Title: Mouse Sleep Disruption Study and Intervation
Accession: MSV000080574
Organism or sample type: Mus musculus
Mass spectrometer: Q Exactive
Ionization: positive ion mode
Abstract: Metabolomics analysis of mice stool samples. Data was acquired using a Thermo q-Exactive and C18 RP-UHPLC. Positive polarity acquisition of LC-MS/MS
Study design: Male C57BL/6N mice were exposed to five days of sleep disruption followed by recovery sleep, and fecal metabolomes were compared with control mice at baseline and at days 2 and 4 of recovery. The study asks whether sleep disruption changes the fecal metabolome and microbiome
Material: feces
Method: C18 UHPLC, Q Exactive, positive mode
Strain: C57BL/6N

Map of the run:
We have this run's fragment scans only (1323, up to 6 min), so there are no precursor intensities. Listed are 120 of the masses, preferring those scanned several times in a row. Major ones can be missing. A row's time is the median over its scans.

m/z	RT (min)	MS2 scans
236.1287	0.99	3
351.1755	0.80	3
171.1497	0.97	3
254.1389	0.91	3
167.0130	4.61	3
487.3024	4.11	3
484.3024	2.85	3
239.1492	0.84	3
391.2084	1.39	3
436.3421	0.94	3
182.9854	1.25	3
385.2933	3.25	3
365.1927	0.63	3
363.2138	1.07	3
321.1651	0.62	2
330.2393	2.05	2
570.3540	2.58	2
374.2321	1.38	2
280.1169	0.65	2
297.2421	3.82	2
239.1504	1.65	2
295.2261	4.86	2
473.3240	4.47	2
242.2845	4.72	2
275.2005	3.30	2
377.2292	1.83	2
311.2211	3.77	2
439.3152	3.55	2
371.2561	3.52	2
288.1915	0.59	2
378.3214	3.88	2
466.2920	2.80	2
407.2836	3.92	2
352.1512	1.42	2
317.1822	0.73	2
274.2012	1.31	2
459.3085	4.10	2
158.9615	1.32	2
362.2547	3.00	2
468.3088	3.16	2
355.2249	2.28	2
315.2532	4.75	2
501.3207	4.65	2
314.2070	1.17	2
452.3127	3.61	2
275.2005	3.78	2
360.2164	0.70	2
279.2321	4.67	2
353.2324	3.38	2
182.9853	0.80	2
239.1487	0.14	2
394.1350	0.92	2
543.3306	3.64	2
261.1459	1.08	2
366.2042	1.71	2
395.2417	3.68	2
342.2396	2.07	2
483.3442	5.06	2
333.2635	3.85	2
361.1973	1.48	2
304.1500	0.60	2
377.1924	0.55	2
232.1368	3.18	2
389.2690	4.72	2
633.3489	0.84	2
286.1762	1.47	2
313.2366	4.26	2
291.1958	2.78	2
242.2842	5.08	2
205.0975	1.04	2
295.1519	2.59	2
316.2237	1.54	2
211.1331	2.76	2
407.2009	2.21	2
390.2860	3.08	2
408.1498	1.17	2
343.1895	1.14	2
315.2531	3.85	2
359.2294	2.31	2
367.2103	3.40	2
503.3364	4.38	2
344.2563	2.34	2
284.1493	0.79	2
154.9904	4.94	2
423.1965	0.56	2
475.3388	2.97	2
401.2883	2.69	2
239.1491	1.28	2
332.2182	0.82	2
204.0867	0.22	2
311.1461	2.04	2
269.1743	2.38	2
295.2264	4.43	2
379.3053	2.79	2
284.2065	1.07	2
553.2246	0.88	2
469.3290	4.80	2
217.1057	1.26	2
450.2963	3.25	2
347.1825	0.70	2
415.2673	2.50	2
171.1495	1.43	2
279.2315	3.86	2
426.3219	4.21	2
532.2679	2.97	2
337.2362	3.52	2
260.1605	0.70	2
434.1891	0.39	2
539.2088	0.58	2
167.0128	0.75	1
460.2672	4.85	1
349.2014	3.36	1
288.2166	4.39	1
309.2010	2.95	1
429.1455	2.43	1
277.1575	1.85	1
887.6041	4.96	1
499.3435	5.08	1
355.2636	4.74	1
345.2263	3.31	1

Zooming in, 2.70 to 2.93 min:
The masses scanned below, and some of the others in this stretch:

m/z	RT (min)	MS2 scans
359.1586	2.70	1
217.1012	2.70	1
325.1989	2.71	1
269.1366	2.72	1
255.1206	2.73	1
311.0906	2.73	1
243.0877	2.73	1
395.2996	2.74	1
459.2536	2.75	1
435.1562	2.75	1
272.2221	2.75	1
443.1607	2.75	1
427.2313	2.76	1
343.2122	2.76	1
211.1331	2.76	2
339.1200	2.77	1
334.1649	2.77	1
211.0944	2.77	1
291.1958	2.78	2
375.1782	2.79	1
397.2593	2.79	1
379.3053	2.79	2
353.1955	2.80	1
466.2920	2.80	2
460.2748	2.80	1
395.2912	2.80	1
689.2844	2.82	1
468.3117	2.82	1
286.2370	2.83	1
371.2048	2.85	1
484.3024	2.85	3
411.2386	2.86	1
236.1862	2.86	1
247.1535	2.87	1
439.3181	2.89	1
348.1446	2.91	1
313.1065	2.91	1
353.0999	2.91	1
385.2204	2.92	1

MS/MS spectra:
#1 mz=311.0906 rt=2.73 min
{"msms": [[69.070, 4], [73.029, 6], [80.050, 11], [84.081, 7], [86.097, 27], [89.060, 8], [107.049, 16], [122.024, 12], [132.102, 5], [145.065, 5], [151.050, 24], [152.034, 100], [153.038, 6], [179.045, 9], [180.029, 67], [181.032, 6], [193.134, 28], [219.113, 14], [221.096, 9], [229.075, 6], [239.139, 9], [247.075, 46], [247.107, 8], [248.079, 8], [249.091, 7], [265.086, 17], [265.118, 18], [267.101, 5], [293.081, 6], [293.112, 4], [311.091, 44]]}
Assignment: Likely calcium adduct ion: CaC12H19N2O5+.

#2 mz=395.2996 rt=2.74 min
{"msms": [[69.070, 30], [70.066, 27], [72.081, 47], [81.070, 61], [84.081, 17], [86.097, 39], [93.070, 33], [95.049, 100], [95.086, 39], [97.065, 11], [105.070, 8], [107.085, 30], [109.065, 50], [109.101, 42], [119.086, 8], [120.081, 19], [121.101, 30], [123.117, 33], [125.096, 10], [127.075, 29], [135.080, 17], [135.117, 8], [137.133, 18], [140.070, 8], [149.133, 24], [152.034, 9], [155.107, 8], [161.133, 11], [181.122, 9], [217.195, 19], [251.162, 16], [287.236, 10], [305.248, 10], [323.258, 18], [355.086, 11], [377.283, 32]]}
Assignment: By mass alone: 161.133 C12H17+, 149.133 C11H17+, 137.133 C10H17+, 135.117 C10H15+, 125.096 C8H13O+, 123.117 C9H15+, 121.101 C9H13+, 120.081 C8H10N+, 119.086 C9H11+, 109.101 C8H13+, 109.065 C7H9O+, 107.085 C8H11+, 105.070 C8H9+, 97.065 C6H9O+, 95.086 C7H11+, 95.049 C6H7O+, 93.070 C7H9+, 86.097 C5H12N+, 84.081 C5H10N+, 81.070 C6H9+, 72.081 C4H10N+, 70.066 C4H8N+, 69.070 C5H9+. Possible markers: 120.081 (phenylalanine immonium), 86.097 (leucine or isoleucine immonium), 84.081 (lysine or pipecolate immonium).

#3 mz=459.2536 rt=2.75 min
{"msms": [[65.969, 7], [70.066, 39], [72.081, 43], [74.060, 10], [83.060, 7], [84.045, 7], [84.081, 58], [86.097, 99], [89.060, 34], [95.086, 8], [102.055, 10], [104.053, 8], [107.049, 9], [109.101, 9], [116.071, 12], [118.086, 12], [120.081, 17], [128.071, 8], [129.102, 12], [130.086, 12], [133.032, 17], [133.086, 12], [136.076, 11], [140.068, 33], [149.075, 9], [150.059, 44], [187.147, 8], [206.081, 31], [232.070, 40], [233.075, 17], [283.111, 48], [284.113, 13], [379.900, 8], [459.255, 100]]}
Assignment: By mass alone: 136.076 C8H10NO+, 129.102 C6H13N2O+, 128.071 C6H10NO2+, 120.081 C8H10N+, 118.086 C5H12NO2+, 116.071 C5H10NO2+, 109.101 C8H13+, 107.049 C7H7O+, 102.055 C4H8NO2+, 95.086 C7H11+, 89.060 C4H9O2+, 86.097 C5H12N+, 84.081 C5H10N+, 84.045 C4H6NO+, 83.060 C4H7N2+, 74.060 C3H8NO+, 72.081 C4H10N+, 70.066 C4H8N+. Possible markers: 120.081 (phenylalanine immonium), 89.060 (polyethylene glycol unit), 86.097 (leucine or isoleucine immonium).

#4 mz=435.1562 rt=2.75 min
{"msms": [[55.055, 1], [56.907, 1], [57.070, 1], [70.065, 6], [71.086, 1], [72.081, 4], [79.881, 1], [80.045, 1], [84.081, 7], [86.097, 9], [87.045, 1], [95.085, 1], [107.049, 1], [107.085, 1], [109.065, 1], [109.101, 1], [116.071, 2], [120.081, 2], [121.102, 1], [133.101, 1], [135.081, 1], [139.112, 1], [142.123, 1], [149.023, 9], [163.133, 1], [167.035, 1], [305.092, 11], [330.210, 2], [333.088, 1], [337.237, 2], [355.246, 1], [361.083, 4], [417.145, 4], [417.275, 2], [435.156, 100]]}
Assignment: Tentative formulas, best first: C24H23N2O6+, score 0.46. Neutral losses: H2O to 417.145. By mass alone: 163.133 C8H19O3+, 139.112 C9H15O+, 135.081 C9H11O+, 133.101 C10H13+, 121.102 C9H13+, 120.081 C8H10N+, 116.071 C5H10NO2+, 109.101 C8H13+, 109.065 C7H9O+, 107.085 C8H11+, 95.085 C7H11+, 87.045 C4H7O2+, 86.097 C5H12N+, 84.081 C5H10N+, 72.081 C4H10N+, 71.086 C5H11+, 70.065 C4H8N+, 57.070 C4H9+, 55.055 C4H7+. Possible markers: 120.081 (phenylalanine immonium), 86.097 (leucine or isoleucine immonium), 84.081 (lysine or pipecolate immonium).

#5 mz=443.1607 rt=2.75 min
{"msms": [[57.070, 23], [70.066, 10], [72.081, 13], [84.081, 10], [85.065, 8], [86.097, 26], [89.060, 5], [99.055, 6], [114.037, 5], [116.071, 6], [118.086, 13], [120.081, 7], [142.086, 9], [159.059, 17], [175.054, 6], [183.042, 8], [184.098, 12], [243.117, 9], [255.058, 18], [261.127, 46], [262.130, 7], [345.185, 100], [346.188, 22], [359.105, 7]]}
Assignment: C16H32N2O8PS+; most likely C16H31N2O8PS as [M+H]+. No structure assigned. Likely class: Carboxylic acids and derivatives.
Peak formulas, by exact mass: 57.070 C4H9+; 70.066 C4H8N+; 72.081 C4H10N+; 84.081 C5H10N+; 85.065 C5H9O+; 86.097 C5H12N+; 89.060 C4H9O2+; 99.055 C4H7N2O+; 114.037 C5H8NS+; 116.071 C5H10NO2+; 118.086 C5H12NO2+; 120.081 C8H10N+; 142.086 C7H12NO2+; 159.059 C6H11N2OS+; 183.042 C5H12O5P+; 184.098 C9H14NO3+; 243.117 C11H19N2O2S+; 261.127 C11H21N2O3S+; 345.185 C16H29N2O4S+ (loss of H3PO4); 359.105 C11H24N2O7PS+ (loss of C5H8O)

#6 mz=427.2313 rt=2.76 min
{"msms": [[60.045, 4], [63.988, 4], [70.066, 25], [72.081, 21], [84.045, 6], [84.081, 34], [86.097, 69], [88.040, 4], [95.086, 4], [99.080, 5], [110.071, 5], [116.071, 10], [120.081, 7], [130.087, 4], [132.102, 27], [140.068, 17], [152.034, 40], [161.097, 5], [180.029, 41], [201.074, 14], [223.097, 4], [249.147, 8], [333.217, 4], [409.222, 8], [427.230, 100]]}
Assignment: Neutral losses: H2O to 409.222. By mass alone: 132.102 C6H14NO2+, 130.087 C6H12NO2+, 120.081 C8H10N+, 116.071 C5H10NO2+, 110.071 C5H8N3+, 95.086 C7H11+, 88.040 C3H6NO2+, 86.097 C5H12N+, 84.081 C5H10N+, 84.045 C4H6NO+, 72.081 C4H10N+, 70.066 C4H8N+, 60.045 C2H6NO+. Possible markers: 86.097 (leucine or isoleucine immonium), 84.081 (lysine or pipecolate immonium), 70.066 (proline immonium).

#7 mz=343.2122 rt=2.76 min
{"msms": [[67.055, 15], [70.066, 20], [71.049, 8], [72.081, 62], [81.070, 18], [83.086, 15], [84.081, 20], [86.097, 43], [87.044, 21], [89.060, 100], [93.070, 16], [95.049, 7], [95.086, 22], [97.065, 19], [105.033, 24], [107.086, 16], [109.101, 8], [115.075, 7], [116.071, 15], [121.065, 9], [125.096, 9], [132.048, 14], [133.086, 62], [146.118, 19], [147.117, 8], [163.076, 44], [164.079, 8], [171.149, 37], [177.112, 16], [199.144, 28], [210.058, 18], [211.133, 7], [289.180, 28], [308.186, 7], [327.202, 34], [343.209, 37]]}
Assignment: Neutral losses: 3 H2O to 289.180. By mass alone: 147.117 C11H15+, 146.118 C7H16NO2+, 133.086 C6H13O3+, 116.071 C5H10NO2+, 109.101 C8H13+, 107.086 C8H11+, 97.065 C6H9O+, 95.086 C7H11+, 93.070 C7H9+, 89.060 C4H9O2+, 87.044 C4H7O2+, 86.097 C5H12N+, 84.081 C5H10N+, 83.086 C6H11+, 81.070 C6H9+, 72.081 C4H10N+, 71.049 C4H7O+, 70.066 C4H8N+, 67.055 C5H7+. Possible markers: 133.086 (polyethylene glycol unit), 89.060 (polyethylene glycol unit), 86.097 (leucine or isoleucine immonium).

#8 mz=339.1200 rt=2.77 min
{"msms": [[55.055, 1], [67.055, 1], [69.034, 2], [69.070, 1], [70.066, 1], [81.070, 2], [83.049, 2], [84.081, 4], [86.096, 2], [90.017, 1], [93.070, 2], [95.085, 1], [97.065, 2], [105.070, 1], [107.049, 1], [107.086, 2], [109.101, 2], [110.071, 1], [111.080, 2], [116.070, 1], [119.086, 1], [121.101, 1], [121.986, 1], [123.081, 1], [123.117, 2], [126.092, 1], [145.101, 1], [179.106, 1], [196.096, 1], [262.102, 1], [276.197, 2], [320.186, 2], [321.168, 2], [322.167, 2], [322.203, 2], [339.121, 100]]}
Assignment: By mass alone: 145.101 C11H13+, 126.092 C7H12NO+, 123.117 C9H15+, 123.081 C8H11O+, 121.101 C9H13+, 119.086 C9H11+, 116.070 C5H10NO2+, 110.071 C5H8N3+, 109.101 C8H13+, 107.086 C8H11+, 107.049 C7H7O+, 105.070 C8H9+, 97.065 C6H9O+, 95.085 C7H11+, 93.070 C7H9+, 86.096 C5H12N+, 84.081 C5H10N+, 83.049 C5H7O+, 81.070 C6H9+, 70.066 C4H8N+, 69.070 C5H9+, 69.034 C4H5O+, 67.055 C5H7+, 55.055 C4H7+. Possible markers: 110.071 (histidine immonium), 86.096 (leucine or isoleucine immonium), 84.081 (lysine or pipecolate immonium).

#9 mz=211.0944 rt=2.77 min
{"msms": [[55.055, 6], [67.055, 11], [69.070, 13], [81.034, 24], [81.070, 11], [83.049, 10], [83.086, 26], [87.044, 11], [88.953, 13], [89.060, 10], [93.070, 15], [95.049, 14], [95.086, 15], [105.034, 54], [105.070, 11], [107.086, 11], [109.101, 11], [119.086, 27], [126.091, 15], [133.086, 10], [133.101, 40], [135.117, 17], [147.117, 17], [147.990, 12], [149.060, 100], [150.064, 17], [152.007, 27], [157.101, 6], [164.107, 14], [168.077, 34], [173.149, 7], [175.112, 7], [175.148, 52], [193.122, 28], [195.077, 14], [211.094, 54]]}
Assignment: Ion formula C9H16NaO4+; adduct and structure open. Another ion of the same compound would help confirm this.

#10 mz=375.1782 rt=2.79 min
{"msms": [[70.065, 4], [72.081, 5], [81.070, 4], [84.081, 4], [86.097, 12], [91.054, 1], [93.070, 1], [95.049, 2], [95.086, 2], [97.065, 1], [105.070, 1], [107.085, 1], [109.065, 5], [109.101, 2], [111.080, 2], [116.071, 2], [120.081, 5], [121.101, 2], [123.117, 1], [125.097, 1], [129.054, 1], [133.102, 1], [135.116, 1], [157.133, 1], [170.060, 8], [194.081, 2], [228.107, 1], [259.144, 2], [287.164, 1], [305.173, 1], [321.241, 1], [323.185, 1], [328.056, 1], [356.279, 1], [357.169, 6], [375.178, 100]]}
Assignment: Neutral losses: H2O to 357.169. By mass alone: 135.116 C10H15+, 133.102 C10H13+, 125.097 C8H13O+, 123.117 C9H15+, 121.101 C9H13+, 120.081 C8H10N+, 116.071 C5H10NO2+, 109.101 C8H13+, 107.085 C8H11+, 105.070 C8H9+, 95.086 C7H11+, 93.070 C7H9+, 91.054 C7H7+, 86.097 C5H12N+, 84.081 C5H10N+, 81.070 C6H9+, 72.081 C4H10N+, 70.065 C4H8N+. Possible markers: 120.081 (phenylalanine immonium), 86.097 (leucine or isoleucine immonium), 84.081 (lysine or pipecolate immonium).

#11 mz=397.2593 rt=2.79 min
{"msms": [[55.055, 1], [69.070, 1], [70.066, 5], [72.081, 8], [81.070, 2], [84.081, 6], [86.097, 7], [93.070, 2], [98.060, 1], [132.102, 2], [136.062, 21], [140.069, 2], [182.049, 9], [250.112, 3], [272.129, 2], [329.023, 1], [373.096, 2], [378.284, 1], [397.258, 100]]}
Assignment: By mass alone: 136.062 C5H6N5+, 132.102 C6H14NO2+, 93.070 C7H9+, 86.097 C5H12N+, 84.081 C5H10N+, 81.070 C6H9+, 72.081 C4H10N+, 70.066 C4H8N+, 69.070 C5H9+, 55.055 C4H7+. Possible markers: 136.062 (protonated adenine), 86.097 (leucine or isoleucine immonium), 84.081 (lysine or pipecolate immonium).

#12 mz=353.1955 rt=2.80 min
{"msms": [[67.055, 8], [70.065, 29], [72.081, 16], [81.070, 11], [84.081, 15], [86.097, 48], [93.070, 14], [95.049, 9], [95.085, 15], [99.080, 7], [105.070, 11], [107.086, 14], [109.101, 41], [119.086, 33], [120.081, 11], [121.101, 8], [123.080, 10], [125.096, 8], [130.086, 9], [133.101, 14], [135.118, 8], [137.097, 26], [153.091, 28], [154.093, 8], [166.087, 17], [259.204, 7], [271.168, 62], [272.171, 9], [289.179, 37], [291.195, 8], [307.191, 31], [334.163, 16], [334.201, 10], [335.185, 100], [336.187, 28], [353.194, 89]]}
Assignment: Tentative formulas, best first: C14H30ClN4O4+, score 0.09. Neutral losses: H2O to 335.185, CH2O2 to 307.191, CH2O2 + H2O to 289.179. By mass alone: 137.097 C9H13O+, 133.101 C10H13+, 121.101 C9H13+, 120.081 C8H10N+, 119.086 C9H11+, 109.101 C8H13+, 107.086 C8H11+, 105.070 C8H9+, 95.085 C7H11+, 93.070 C7H9+, 86.097 C5H12N+, 84.081 C5H10N+, 81.070 C6H9+, 72.081 C4H10N+, 70.065 C4H8N+, 67.055 C5H7+. Possible markers: 86.097 (leucine or isoleucine immonium), 84.081 (lysine or pipecolate immonium), 70.065 (proline immonium).

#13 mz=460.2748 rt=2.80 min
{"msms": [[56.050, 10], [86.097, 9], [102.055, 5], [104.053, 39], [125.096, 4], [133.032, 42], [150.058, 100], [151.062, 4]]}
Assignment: Ion formula probably C23H42NO6S+. Likely class: Carboxylic acids and derivatives.
Peak formulas, by exact mass: 56.050 C3H6N+; 86.097 C5H12N+; 102.055 C4H8NO2+; 104.053 C4H10NS+; 125.096 C8H13O+; 133.032 C5H9O2S+; 150.058 C5H12NO2S+

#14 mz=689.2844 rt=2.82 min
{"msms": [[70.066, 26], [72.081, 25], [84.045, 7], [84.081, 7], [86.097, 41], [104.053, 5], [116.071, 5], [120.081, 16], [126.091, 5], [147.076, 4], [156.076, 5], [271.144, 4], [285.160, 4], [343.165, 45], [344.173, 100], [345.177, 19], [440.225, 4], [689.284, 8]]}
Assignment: By mass alone: 120.081 C8H10N+, 86.097 C5H12N+, 84.081 C5H10N+, 84.045 C4H6NO+, 72.081 C4H10N+, 70.066 C4H8N+. Possible markers: 120.081 (phenylalanine immonium), 86.097 (leucine or isoleucine immonium), 70.066 (proline immonium).

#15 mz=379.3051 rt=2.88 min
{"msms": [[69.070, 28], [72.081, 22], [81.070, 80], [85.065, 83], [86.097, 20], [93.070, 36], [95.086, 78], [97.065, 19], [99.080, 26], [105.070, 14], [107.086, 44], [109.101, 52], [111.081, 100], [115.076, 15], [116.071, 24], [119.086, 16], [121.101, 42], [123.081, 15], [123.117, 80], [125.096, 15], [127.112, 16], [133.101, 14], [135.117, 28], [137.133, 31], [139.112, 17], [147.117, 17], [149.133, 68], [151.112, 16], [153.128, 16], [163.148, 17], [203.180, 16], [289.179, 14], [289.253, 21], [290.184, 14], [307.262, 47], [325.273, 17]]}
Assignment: Neutral losses: 3 H2O to 325.273. By mass alone: 163.148 C12H19+, 153.128 C10H17O+, 151.112 C10H15O+, 149.133 C11H17+, 147.117 C11H15+, 139.112 C9H15O+, 137.133 C10H17+, 135.117 C10H15+, 133.101 C10H13+, 125.096 C8H13O+, 123.117 C9H15+, 123.081 C8H11O+, 121.101 C9H13+, 119.086 C9H11+, 116.071 C5H10NO2+, 115.076 C6H11O2+, 111.081 C7H11O+, 109.101 C8H13+, 107.086 C8H11+, 105.070 C8H9+, 97.065 C6H9O+, 95.086 C7H11+, 93.070 C7H9+, 86.097 C5H12N+, 85.065 C5H9O+, 81.070 C6H9+, 72.081 C4H10N+, 69.070 C5H9+. Possible markers: 86.097 (leucine or isoleucine immonium).

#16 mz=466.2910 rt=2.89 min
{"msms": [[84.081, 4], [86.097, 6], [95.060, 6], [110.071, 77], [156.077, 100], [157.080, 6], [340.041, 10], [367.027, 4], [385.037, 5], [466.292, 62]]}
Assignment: C24H40N3O6+; most likely C24H39N3O6 as [M+H]+. No structure assigned. Likely class: Carboxylic acids and derivatives.
Peak formulas, by exact mass: 84.081 C5H10N+; 86.097 C5H12N+; 95.060 C5H7N2+; 110.071 C5H8N3+; 156.077 C6H10N3O2+; 466.292 precursor

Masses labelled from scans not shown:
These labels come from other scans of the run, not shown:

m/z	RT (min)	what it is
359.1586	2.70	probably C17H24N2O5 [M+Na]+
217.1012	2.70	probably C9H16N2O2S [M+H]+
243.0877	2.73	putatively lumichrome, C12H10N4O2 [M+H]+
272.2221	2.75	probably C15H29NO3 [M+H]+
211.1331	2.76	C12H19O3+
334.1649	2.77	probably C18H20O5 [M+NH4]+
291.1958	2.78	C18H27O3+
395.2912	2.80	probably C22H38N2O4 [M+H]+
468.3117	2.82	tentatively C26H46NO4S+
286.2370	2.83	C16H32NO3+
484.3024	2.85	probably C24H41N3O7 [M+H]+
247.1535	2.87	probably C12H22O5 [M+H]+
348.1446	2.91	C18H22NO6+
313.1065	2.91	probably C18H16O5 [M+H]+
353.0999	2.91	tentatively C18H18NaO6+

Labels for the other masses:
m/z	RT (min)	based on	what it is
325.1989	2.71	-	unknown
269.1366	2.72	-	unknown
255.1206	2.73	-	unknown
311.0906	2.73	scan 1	probably a calcium adduct ion
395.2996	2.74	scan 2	unknown
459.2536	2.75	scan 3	unknown
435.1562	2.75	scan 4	unknown
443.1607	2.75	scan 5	probably C16H31N2O8PS [M+H]+
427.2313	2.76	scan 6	unknown
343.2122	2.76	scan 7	unknown
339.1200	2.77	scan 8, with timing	probably [M+Na]+ of the molecule that gives 334.1649 (C18H20O5)
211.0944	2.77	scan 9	probably C9H16NaO4+
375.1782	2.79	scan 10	unknown
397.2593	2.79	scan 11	unknown
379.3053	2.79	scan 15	unknown
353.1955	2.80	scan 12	unknown
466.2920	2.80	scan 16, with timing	probably [M+H-H2O]+ of the molecule that gives 484.3024 (C24H41N3O7)
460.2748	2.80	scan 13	tentatively C23H42NO6S+
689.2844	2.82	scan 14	unknown
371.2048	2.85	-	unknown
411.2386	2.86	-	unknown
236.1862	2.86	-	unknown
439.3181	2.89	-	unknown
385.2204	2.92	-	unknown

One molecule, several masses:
- At 2.77 min, 2 masses probably come from one molecule, C18H20O5: 334.1649 [M+NH4]+ and 339.1200 [M+Na]+.
- At 2.85 min, 2 masses probably come from one molecule, C24H41N3O7: 484.3024 [M+H]+ and 466.2920 [M+H-H2O]+.